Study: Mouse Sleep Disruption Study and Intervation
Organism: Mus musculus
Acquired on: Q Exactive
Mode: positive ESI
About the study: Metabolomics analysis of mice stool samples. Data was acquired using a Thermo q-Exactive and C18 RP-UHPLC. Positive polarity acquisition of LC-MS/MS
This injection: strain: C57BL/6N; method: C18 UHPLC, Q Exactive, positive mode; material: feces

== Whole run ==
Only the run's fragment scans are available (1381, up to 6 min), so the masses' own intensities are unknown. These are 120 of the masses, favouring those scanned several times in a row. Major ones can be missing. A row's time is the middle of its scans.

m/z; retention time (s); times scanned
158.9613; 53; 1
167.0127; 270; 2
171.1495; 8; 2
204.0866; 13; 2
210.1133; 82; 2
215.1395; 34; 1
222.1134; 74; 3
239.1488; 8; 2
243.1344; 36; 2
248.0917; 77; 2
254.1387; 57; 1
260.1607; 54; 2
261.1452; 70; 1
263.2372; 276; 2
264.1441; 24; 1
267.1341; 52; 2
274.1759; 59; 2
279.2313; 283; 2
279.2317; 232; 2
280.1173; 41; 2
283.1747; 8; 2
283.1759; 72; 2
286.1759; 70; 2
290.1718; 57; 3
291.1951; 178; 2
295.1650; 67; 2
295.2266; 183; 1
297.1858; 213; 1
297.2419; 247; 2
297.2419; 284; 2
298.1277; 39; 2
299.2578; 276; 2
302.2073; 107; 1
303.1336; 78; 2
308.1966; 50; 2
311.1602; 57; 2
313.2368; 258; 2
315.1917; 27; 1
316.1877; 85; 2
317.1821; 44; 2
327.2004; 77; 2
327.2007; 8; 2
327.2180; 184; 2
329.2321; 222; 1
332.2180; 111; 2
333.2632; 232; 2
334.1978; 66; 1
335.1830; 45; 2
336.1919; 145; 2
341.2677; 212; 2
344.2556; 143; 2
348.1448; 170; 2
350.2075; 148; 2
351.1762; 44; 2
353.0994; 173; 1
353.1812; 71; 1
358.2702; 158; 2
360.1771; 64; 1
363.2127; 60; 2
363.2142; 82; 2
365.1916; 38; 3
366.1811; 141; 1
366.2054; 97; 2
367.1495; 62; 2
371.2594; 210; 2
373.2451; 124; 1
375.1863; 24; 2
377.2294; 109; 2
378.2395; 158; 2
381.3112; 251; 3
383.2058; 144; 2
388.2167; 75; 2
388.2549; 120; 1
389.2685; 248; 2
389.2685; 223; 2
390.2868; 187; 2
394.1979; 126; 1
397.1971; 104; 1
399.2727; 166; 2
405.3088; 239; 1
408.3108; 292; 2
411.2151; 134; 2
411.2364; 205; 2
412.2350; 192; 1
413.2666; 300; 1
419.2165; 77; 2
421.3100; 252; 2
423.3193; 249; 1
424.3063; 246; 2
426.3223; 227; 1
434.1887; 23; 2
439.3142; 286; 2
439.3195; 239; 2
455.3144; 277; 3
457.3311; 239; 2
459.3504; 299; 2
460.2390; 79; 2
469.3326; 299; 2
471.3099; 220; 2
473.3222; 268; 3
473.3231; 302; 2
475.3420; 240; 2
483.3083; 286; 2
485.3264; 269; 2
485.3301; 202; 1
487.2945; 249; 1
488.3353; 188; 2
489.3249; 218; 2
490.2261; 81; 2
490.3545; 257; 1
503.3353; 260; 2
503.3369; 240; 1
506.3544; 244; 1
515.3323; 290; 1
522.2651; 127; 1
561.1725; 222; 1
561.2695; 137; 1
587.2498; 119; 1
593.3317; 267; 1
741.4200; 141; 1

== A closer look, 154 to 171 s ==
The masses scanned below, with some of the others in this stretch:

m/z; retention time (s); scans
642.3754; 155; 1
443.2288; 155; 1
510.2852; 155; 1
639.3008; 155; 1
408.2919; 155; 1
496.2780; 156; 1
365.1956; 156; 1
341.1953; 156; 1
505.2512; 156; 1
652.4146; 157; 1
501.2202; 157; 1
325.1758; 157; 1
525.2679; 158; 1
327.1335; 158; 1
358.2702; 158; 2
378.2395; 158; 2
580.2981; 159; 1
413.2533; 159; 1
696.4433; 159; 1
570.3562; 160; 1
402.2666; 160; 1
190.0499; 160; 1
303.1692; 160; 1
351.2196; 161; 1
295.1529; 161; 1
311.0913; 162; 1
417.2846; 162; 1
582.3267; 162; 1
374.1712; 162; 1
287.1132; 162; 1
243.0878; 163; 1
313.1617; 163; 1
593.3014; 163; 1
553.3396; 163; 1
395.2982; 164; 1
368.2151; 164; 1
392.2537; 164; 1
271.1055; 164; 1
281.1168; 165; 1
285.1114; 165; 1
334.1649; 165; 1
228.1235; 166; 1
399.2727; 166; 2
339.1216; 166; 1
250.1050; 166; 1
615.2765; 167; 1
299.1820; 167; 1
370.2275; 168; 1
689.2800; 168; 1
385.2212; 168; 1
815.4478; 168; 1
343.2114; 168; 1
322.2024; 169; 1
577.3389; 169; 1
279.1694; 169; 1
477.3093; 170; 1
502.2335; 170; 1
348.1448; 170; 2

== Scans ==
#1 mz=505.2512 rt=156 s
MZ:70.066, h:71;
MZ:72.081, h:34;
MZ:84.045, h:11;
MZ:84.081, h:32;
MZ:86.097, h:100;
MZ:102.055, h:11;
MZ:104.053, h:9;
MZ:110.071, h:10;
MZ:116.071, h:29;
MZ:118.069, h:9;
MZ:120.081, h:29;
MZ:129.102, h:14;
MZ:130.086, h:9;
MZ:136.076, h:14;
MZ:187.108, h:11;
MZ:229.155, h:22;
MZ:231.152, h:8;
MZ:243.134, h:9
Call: The ion is C22H41N4O5S2+. Likely class: Carboxylic acids and derivatives. A better scan would help confirm this.
Assigned peaks:
- m/z 243.134 C11H19N2O4+
- m/z 231.152 C11H23N2OS+
- m/z 229.155 C11H21N2O3+
- m/z 187.108 C8H15N2O3+
- m/z 136.076 C8H10NO+
- m/z 118.069 C5H12NS+
- m/z 116.071 C5H10NO2+
- m/z 110.071 C5H8N3+
- m/z 104.053 C4H10NS+
- m/z 102.055 C4H8NO2+
- m/z 86.097 C5H12N+
- m/z 84.081 C5H10N+
- m/z 84.045 C4H6NO+
- m/z 72.081 C4H10N+
- m/z 70.066 C4H8N+

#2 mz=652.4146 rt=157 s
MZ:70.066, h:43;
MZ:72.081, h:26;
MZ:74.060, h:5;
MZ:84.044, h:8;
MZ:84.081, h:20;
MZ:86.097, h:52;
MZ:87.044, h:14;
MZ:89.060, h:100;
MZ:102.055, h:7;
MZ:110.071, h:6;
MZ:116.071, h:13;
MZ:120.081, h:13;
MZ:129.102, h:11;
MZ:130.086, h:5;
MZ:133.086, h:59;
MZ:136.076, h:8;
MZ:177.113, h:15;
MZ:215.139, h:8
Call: Tentative composition C28H62NO15+. Likely class: Organooxygen compounds. A better scan would help confirm this.
Assigned peaks:
- m/z 177.113 C8H17O4+
- m/z 133.086 C6H13O3+
- m/z 89.060 C4H9O2+
- m/z 87.044 C4H7O2+

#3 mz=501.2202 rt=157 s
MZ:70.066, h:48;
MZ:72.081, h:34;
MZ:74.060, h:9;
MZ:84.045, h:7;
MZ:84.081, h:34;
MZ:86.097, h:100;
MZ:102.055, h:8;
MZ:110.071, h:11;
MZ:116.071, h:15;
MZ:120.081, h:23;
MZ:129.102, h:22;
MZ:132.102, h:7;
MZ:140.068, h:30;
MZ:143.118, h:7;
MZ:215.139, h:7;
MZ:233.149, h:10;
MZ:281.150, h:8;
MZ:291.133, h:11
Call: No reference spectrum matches. Formula: undetermined. Low-mass fragments fit 116.071 C5H10NO2+, 102.055 C4H8NO2+, 86.097 C5H12N+, 84.081 C5H10N+, 84.045 C4H6NO+, 74.060 C3H8NO+, 72.081 C4H10N+, 70.066 C4H8N+.

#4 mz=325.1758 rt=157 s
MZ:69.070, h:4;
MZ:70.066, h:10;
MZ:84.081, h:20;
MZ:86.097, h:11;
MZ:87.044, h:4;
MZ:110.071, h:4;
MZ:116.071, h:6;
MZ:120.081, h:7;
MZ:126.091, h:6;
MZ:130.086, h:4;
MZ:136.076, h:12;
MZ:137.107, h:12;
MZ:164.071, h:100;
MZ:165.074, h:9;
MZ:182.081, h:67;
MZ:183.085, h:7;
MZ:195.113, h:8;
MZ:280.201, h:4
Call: Tentative composition C16H25N2O5+. This spectrum alone may not be enough to confirm it.
Assigned peaks:
- m/z 195.113 C10H15N2O2+
- m/z 182.081 C9H12NO3+
- m/z 164.071 C9H10NO2+
- m/z 137.107 C8H13N2+
- m/z 136.076 C8H10NO+
- m/z 126.091 C7H12NO+
- m/z 116.071 C5H10NO2+
- m/z 86.097 C5H12N+
- m/z 84.081 C5H10N+
- m/z 70.066 C4H8N+

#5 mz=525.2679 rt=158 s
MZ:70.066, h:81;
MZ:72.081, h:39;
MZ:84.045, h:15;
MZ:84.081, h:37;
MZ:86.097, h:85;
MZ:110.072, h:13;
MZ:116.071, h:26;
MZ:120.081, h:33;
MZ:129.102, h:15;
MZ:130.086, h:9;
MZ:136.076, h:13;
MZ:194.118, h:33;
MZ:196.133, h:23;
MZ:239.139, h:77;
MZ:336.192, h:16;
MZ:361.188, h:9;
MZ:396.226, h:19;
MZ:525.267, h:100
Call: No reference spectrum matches. Formula: undetermined. Losses from the precursor: C5H7NO3 to 396.226. Low-mass fragments fit 116.071 C5H10NO2+, 86.097 C5H12N+, 84.081 C5H10N+, 84.045 C4H6NO+, 72.081 C4H10N+, 70.066 C4H8N+.

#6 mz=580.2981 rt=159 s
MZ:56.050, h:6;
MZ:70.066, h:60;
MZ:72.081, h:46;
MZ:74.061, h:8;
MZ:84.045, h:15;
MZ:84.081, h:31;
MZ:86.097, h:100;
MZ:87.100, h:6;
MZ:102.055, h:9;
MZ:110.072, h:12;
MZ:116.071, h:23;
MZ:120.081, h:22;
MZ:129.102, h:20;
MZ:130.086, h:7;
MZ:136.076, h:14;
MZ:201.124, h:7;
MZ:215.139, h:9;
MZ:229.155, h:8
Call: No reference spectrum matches. Formula: undetermined. Low-mass fragments fit 116.071 C5H10NO2+, 102.055 C4H8NO2+, 86.097 C5H12N+, 84.081 C5H10N+, 84.045 C4H6NO+, 74.061 C3H8NO+, 72.081 C4H10N+, 70.066 C4H8N+, 56.050 C3H6N+.

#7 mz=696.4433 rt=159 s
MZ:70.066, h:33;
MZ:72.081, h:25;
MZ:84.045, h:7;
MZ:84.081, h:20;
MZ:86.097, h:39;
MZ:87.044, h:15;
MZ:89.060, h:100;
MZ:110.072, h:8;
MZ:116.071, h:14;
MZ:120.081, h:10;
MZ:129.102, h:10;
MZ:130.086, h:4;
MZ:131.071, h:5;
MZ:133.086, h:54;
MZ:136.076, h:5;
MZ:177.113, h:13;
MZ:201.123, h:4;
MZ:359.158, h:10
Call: Tentative composition C30H66NO16+.
Assigned peaks:
- m/z 177.113 C8H17O4+
- m/z 133.086 C6H13O3+
- m/z 131.071 C6H11O3+
- m/z 89.060 C4H9O2+
- m/z 87.044 C4H7O2+

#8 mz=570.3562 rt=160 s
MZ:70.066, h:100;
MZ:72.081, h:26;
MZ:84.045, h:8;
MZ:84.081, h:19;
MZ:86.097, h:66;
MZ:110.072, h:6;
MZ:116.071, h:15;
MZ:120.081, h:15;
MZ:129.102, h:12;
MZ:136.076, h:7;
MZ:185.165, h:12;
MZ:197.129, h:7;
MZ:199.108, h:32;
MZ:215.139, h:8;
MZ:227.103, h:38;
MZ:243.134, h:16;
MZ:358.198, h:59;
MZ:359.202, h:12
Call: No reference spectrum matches. Formula: undetermined. Low-mass fragments fit 116.071 C5H10NO2+, 86.097 C5H12N+, 84.081 C5H10N+, 84.045 C4H6NO+, 72.081 C4H10N+, 70.066 C4H8N+.

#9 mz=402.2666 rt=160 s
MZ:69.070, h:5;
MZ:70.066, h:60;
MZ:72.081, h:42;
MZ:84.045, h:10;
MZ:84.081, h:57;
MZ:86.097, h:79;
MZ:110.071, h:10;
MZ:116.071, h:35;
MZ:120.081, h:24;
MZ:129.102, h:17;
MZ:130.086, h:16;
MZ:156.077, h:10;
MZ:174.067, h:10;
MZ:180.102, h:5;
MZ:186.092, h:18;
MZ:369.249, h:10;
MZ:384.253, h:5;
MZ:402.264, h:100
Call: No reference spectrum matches. Formula: undetermined. Low-mass fragments fit 116.071 C5H10NO2+, 86.097 C5H12N+, 84.081 C5H10N+, 84.045 C4H6NO+, 72.081 C4H10N+, 70.066 C4H8N+, 69.070 C5H9+.

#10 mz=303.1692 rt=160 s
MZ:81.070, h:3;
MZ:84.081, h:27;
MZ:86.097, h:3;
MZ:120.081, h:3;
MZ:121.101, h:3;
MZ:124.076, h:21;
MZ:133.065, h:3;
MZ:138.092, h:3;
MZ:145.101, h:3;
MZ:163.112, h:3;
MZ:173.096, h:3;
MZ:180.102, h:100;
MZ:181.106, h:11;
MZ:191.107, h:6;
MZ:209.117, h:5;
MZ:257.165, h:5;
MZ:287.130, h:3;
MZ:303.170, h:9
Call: Tentative composition C17H23N2O3+.
Assigned peaks:
- m/z 303.170 C17H23N2O3+ (precursor)
- m/z 257.165 C16H21N2O+
- m/z 209.117 C12H17O3+
- m/z 191.107 C12H15O2+
- m/z 180.102 C10H14NO2+
- m/z 124.076 C7H10NO+
- m/z 84.081 C5H10N+

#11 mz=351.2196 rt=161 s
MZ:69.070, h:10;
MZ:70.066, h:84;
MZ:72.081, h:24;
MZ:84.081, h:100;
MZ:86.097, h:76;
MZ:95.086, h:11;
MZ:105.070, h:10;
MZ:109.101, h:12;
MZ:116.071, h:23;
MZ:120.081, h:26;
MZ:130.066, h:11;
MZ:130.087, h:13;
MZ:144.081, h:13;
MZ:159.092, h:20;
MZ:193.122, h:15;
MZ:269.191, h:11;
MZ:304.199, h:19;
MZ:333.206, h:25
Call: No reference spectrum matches. Ranked ion formulas (unconfirmed): C19H32N2O2P+, score 0.12. Low-mass fragments fit 159.092 C10H11N2+, 144.081 C10H10N+, 130.066 C9H8N+, 116.071 C5H10NO2+, 109.101 C8H13+, 105.070 C8H9+, 95.086 C7H11+, 86.097 C5H12N+, 84.081 C5H10N+, 72.081 C4H10N+, 70.066 C4H8N+, 69.070 C5H9+.

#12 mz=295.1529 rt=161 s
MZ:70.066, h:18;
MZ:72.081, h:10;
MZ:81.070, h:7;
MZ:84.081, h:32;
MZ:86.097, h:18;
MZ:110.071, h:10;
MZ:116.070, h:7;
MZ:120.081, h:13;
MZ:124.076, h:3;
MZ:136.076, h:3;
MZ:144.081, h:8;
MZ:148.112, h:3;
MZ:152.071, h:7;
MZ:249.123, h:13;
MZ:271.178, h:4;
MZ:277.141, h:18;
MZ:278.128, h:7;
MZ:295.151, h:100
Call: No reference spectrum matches. Ranked ion formulas (unconfirmed): C11H24ClN4O3+, score 0.21. Low-mass fragments fit 148.112 C10H14N+, 144.081 C10H10N+, 116.070 C5H10NO2+, 86.097 C5H12N+, 84.081 C5H10N+, 81.070 C6H9+, 72.081 C4H10N+, 70.066 C4H8N+.

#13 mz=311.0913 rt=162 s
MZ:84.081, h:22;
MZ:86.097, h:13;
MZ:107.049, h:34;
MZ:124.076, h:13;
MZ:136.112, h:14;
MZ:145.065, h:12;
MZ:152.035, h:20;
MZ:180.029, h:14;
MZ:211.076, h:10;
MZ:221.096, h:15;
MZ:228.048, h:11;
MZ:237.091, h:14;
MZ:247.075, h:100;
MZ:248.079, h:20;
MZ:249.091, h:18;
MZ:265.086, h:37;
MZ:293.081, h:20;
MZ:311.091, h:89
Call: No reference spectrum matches. Ranked ion formulas (unconfirmed): C10H19N2O7S+, score 0.25. Losses from the precursor: H2O to 293.081, CH2O2 to 265.086, CH2O2 + H2O to 247.075, C2H2O3 to 237.091. Low-mass fragments fit 136.112 C9H14N+, 86.097 C5H12N+, 84.081 C5H10N+.

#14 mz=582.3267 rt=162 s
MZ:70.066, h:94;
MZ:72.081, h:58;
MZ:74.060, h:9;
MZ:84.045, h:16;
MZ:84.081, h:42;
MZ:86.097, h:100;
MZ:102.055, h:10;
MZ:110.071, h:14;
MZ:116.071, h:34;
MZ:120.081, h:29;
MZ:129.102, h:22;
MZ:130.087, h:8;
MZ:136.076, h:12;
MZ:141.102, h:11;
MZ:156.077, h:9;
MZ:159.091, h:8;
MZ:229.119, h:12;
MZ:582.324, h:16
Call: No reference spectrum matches. Formula: undetermined. Low-mass fragments fit 159.091 C10H11N2+, 116.071 C5H10NO2+, 102.055 C4H8NO2+, 86.097 C5H12N+, 84.081 C5H10N+, 84.045 C4H6NO+, 74.060 C3H8NO+, 72.081 C4H10N+, 70.066 C4H8N+.

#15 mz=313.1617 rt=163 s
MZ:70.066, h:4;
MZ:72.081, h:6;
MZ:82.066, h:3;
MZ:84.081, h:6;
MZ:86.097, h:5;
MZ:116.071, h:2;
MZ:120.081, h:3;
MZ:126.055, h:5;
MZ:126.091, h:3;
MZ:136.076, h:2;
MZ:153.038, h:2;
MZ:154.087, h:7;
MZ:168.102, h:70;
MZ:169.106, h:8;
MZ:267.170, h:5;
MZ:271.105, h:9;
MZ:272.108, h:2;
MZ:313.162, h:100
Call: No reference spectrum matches. Formula: undetermined. Low-mass fragments fit 86.097 C5H12N+, 84.081 C5H10N+, 72.081 C4H10N+, 70.066 C4H8N+.

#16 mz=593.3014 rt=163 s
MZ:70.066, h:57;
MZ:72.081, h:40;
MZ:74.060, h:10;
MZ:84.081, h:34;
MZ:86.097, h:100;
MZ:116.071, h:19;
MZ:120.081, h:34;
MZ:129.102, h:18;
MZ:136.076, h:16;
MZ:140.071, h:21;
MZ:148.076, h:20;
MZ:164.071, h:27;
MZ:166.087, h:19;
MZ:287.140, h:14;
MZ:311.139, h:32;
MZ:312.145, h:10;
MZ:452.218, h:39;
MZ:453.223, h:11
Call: Tentative composition C32H41N4O7+. A better scan would help confirm this.
Assigned peaks:
- m/z 452.218 C25H30N3O5+
- m/z 311.139 C18H19N2O3+
- m/z 287.140 C16H19N2O3+
- m/z 166.087 C9H12NO2+
- m/z 164.071 C9H10NO2+
- m/z 148.076 C9H10NO+
- m/z 140.071 C7H10NO2+
- m/z 136.076 C8H10NO+
- m/z 116.071 C5H10NO2+
- m/z 86.097 C5H12N+
- m/z 84.081 C5H10N+
- m/z 74.060 C3H8NO+
- m/z 72.081 C4H10N+
- m/z 70.066 C4H8N+

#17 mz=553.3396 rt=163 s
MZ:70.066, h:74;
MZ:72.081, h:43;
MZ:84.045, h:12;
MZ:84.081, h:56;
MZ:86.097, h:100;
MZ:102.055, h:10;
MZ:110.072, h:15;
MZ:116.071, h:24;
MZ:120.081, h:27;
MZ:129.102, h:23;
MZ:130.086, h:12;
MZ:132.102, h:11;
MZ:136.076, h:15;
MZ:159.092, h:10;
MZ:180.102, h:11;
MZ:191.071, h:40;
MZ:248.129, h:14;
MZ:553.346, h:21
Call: C31H45N4O5+; most likely C31H44N4O5 as [M+H]+. No structure assigned. A better scan would help confirm this.
Assigned peaks:
- m/z 248.129 C14H18NO3+
- m/z 191.071 C11H11O3+
- m/z 180.102 C10H14NO2+
- m/z 159.092 C10H11N2+
- m/z 136.076 C8H10NO+
- m/z 132.102 C6H14NO2+
- m/z 116.071 C5H10NO2+
- m/z 110.072 C5H8N3+
- m/z 102.055 C4H8NO2+
- m/z 86.097 C5H12N+
- m/z 84.081 C5H10N+
- m/z 84.045 C4H6NO+
- m/z 72.081 C4H10N+
- m/z 70.066 C4H8N+

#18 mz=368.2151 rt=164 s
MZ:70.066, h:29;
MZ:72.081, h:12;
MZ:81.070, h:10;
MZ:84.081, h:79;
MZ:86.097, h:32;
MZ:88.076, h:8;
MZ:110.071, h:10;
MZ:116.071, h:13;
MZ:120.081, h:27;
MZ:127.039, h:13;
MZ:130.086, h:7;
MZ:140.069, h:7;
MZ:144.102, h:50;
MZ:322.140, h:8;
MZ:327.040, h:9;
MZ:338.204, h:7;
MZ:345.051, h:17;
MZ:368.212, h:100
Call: Tentative composition C22H27FN3O+. A better scan would help confirm this.
Assigned peaks:
- m/z 368.212 C22H27FN3O+ (precursor)
- m/z 338.204 C21H25FN3+
- m/z 110.071 C5H8N3+
- m/z 88.076 C4H10NO+
- m/z 86.097 C5H12N+
- m/z 84.081 C5H10N+
- m/z 81.070 C6H9+
- m/z 72.081 C4H10N+
- m/z 70.066 C4H8N+
Possible structures for C22H26FN3O [M+H]+ (probability):
- CN(C)C1CCN(CCCOc2ccc(-c3ccc(C#N)cc3)cc2F)C1: 0.31
- none of these: 0.69

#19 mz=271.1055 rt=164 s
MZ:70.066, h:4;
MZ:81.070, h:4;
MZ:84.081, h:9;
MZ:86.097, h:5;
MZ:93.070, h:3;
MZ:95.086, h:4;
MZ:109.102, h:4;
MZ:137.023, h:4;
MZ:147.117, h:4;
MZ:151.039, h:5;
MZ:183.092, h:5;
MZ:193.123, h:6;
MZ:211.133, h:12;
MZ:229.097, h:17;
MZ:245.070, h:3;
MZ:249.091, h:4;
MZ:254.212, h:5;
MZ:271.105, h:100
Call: C13H16N2NaO3+; most likely C13H16N2O3 as [M+Na]+. No structure assigned. Another ion of the same compound would help confirm this.
Assigned peaks:
- m/z 271.105 C13H16N2NaO3+ (precursor)
- m/z 229.097 C13H13N2O2+
- m/z 183.092 C12H11N2+
- m/z 151.039 C8H7O3+
- m/z 147.117 C11H15+
- m/z 137.023 C7H5O3+
- m/z 109.102 C8H13+
- m/z 95.086 C7H11+
- m/z 93.070 C7H9+
- m/z 86.097 C5H12N+
- m/z 84.081 C5H10N+
- m/z 81.070 C6H9+
- m/z 70.066 C4H8N+

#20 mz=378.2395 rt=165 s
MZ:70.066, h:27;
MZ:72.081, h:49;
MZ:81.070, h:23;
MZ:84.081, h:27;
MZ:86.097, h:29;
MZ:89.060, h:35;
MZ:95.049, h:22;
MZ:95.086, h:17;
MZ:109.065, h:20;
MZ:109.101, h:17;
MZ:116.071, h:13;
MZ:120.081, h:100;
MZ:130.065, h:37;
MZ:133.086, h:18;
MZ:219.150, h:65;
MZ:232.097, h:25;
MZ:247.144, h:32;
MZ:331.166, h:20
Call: C20H32N3O4+; most likely C20H31N3O4 as [M+H]+. No structure assigned. Likely class: Polypeptides. A better scan would help confirm this.
Assigned peaks:
- m/z 247.144 C14H19N2O2+
- m/z 232.097 C13H14NO3+
- m/z 219.150 C13H19N2O+
- m/z 130.065 C9H8N+
- m/z 116.071 C5H10NO2+
- m/z 109.101 C8H13+
- m/z 109.065 C7H9O+
- m/z 95.086 C7H11+
- m/z 95.049 C6H7O+
- m/z 86.097 C5H12N+
- m/z 84.081 C5H10N+
- m/z 81.070 C6H9+
- m/z 72.081 C4H10N+
- m/z 70.066 C4H8N+
Possible structures for C20H31N3O4 [M+H]+ (probability):
- Val-Leu-Phe, CC(C)CC(NC(=O)C(N)C(C)C)C(=O)NC(Cc1ccccc1)C(=O)O: 0.15
- Val-Ile-Phe, CCC(C)C(NC(=O)C(N)C(C)C)C(=O)NC(Cc1ccccc1)C(=O)O: 0.06
- none of these: 0.79

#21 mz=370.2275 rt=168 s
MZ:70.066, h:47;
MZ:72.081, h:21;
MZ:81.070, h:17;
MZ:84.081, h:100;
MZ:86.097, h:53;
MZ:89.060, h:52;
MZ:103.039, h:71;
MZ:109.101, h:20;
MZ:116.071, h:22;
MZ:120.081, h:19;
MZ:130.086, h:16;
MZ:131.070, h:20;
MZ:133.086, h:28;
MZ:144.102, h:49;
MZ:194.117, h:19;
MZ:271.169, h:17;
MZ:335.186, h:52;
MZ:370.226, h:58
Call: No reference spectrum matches. Formula: undetermined. Low-mass fragments fit 116.071 C5H10NO2+, 109.101 C8H13+, 103.039 C4H7O3+, 89.060 C4H9O2+, 86.097 C5H12N+, 84.081 C5H10N+, 81.070 C6H9+, 72.081 C4H10N+, 70.066 C4H8N+.

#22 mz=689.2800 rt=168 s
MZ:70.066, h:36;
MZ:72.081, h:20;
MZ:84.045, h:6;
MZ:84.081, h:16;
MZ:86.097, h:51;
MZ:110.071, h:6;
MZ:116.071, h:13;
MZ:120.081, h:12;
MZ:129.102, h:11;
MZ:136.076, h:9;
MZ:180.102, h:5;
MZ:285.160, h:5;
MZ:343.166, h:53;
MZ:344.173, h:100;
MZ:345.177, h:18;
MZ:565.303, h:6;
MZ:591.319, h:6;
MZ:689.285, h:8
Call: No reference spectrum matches. Formula: undetermined. Low-mass fragments fit 116.071 C5H10NO2+, 86.097 C5H12N+, 84.081 C5H10N+, 84.045 C4H6NO+, 72.081 C4H10N+, 70.066 C4H8N+.

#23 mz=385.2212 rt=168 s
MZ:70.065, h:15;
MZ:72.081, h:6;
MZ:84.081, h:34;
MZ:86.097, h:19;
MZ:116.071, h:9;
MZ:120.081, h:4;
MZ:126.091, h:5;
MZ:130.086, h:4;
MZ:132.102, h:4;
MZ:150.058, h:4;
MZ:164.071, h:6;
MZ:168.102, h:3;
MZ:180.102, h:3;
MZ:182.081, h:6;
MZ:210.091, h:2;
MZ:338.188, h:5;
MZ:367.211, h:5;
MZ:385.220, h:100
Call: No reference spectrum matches. Ranked ion formulas (unconfirmed): C21H29N4O3+, score 0.09. Losses from the precursor: H2O to 367.211. Low-mass fragments fit 116.071 C5H10NO2+, 86.097 C5H12N+, 84.081 C5H10N+, 72.081 C4H10N+, 70.065 C4H8N+.

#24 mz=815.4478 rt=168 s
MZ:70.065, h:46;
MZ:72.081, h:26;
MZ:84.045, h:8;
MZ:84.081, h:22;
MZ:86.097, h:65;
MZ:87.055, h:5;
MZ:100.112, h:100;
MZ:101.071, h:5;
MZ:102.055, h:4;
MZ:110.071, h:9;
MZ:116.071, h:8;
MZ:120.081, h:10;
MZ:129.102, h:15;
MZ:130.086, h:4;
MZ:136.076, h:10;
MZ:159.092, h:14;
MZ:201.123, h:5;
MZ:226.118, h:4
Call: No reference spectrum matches. Formula: undetermined. Low-mass fragments fit 159.092 C10H11N2+, 116.071 C5H10NO2+, 100.112 C6H14N+, 86.097 C5H12N+, 84.081 C5H10N+, 84.045 C4H6NO+, 72.081 C4H10N+, 70.065 C4H8N+.

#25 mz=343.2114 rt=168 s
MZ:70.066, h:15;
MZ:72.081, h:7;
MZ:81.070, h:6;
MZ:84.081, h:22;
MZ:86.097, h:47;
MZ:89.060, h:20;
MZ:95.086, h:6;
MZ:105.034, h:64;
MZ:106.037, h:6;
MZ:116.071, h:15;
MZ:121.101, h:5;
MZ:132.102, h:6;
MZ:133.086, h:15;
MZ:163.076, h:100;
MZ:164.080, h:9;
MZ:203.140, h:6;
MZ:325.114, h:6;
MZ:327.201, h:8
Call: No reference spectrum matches. Formula: undetermined. Low-mass fragments fit 121.101 C9H13+, 116.071 C5H10NO2+, 95.086 C7H11+, 89.060 C4H9O2+, 86.097 C5H12N+, 84.081 C5H10N+, 81.070 C6H9+, 72.081 C4H10N+, 70.066 C4H8N+.

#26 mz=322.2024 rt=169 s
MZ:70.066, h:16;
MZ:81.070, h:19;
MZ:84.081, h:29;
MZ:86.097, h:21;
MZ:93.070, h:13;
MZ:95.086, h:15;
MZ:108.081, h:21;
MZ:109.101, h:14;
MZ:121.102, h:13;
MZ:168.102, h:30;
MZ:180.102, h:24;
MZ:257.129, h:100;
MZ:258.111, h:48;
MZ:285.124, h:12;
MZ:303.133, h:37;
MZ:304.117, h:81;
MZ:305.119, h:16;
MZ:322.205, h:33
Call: Tentative composition C18H28NO4+. This spectrum alone may not be enough to confirm it.

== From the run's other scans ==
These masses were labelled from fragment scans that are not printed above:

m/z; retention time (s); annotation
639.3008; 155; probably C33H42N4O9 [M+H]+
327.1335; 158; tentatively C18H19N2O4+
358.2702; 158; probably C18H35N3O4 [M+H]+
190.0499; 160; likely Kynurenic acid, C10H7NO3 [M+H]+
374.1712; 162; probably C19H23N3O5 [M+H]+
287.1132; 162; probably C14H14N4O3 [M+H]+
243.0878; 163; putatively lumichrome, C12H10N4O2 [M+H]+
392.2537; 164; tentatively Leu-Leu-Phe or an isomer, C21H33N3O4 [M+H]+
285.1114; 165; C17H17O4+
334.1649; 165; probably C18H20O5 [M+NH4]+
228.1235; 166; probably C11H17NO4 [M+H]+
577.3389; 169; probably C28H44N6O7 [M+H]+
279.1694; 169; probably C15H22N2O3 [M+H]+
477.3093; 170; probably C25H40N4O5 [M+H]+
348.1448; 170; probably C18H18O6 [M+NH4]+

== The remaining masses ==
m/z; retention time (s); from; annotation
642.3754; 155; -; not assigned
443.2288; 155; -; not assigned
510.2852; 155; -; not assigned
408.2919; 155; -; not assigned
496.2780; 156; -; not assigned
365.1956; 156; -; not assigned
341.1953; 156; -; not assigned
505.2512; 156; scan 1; probably C22H41N4O5S2+
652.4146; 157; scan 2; tentatively C28H62NO15+, in a PEG-type series, so probably a contaminant
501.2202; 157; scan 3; not assigned
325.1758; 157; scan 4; tentatively C16H25N2O5+
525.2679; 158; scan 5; not assigned
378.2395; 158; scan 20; probably C20H31N3O4 [M+H]+
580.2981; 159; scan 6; not assigned
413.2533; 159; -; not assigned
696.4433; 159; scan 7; tentatively C30H66NO16+, in a PEG-type series, so probably a contaminant
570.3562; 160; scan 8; not assigned
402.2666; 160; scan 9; not assigned
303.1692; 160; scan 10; tentatively C17H23N2O3+
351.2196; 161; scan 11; not assigned
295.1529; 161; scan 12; not assigned
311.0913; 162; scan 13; not assigned
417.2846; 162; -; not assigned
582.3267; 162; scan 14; not assigned
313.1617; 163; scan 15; not assigned
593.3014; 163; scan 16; tentatively C32H41N4O7+
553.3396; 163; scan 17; probably C31H44N4O5 [M+H]+
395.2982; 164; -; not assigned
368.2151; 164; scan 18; tentatively C22H27FN3O+
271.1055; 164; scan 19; probably C13H16N2O3 [M+Na]+
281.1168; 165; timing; probably [M+H-2H2O]+ of the molecule that gives 334.1649 (C18H20O5)
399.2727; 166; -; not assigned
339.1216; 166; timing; probably [M+Na]+ of the molecule that gives 334.1649 (C18H20O5)
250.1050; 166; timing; probably [M+Na]+ of the molecule that gives 228.1235 (C11H17NO4)
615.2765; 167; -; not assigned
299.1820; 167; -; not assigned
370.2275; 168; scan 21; not assigned
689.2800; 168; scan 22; not assigned
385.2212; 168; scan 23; not assigned
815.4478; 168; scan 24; not assigned
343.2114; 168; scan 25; not assigned
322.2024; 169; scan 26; tentatively C18H28NO4+
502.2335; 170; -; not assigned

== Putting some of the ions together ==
- At 165 s, 3 masses probably come from one molecule, C18H20O5: 334.1649 [M+NH4]+, 339.1216 [M+Na]+ and 281.1168 [M+H-2H2O]+.
- At 166 s, 2 masses probably come from one molecule, C11H17NO4: 228.1235 [M+H]+ and 250.1050 [M+Na]+.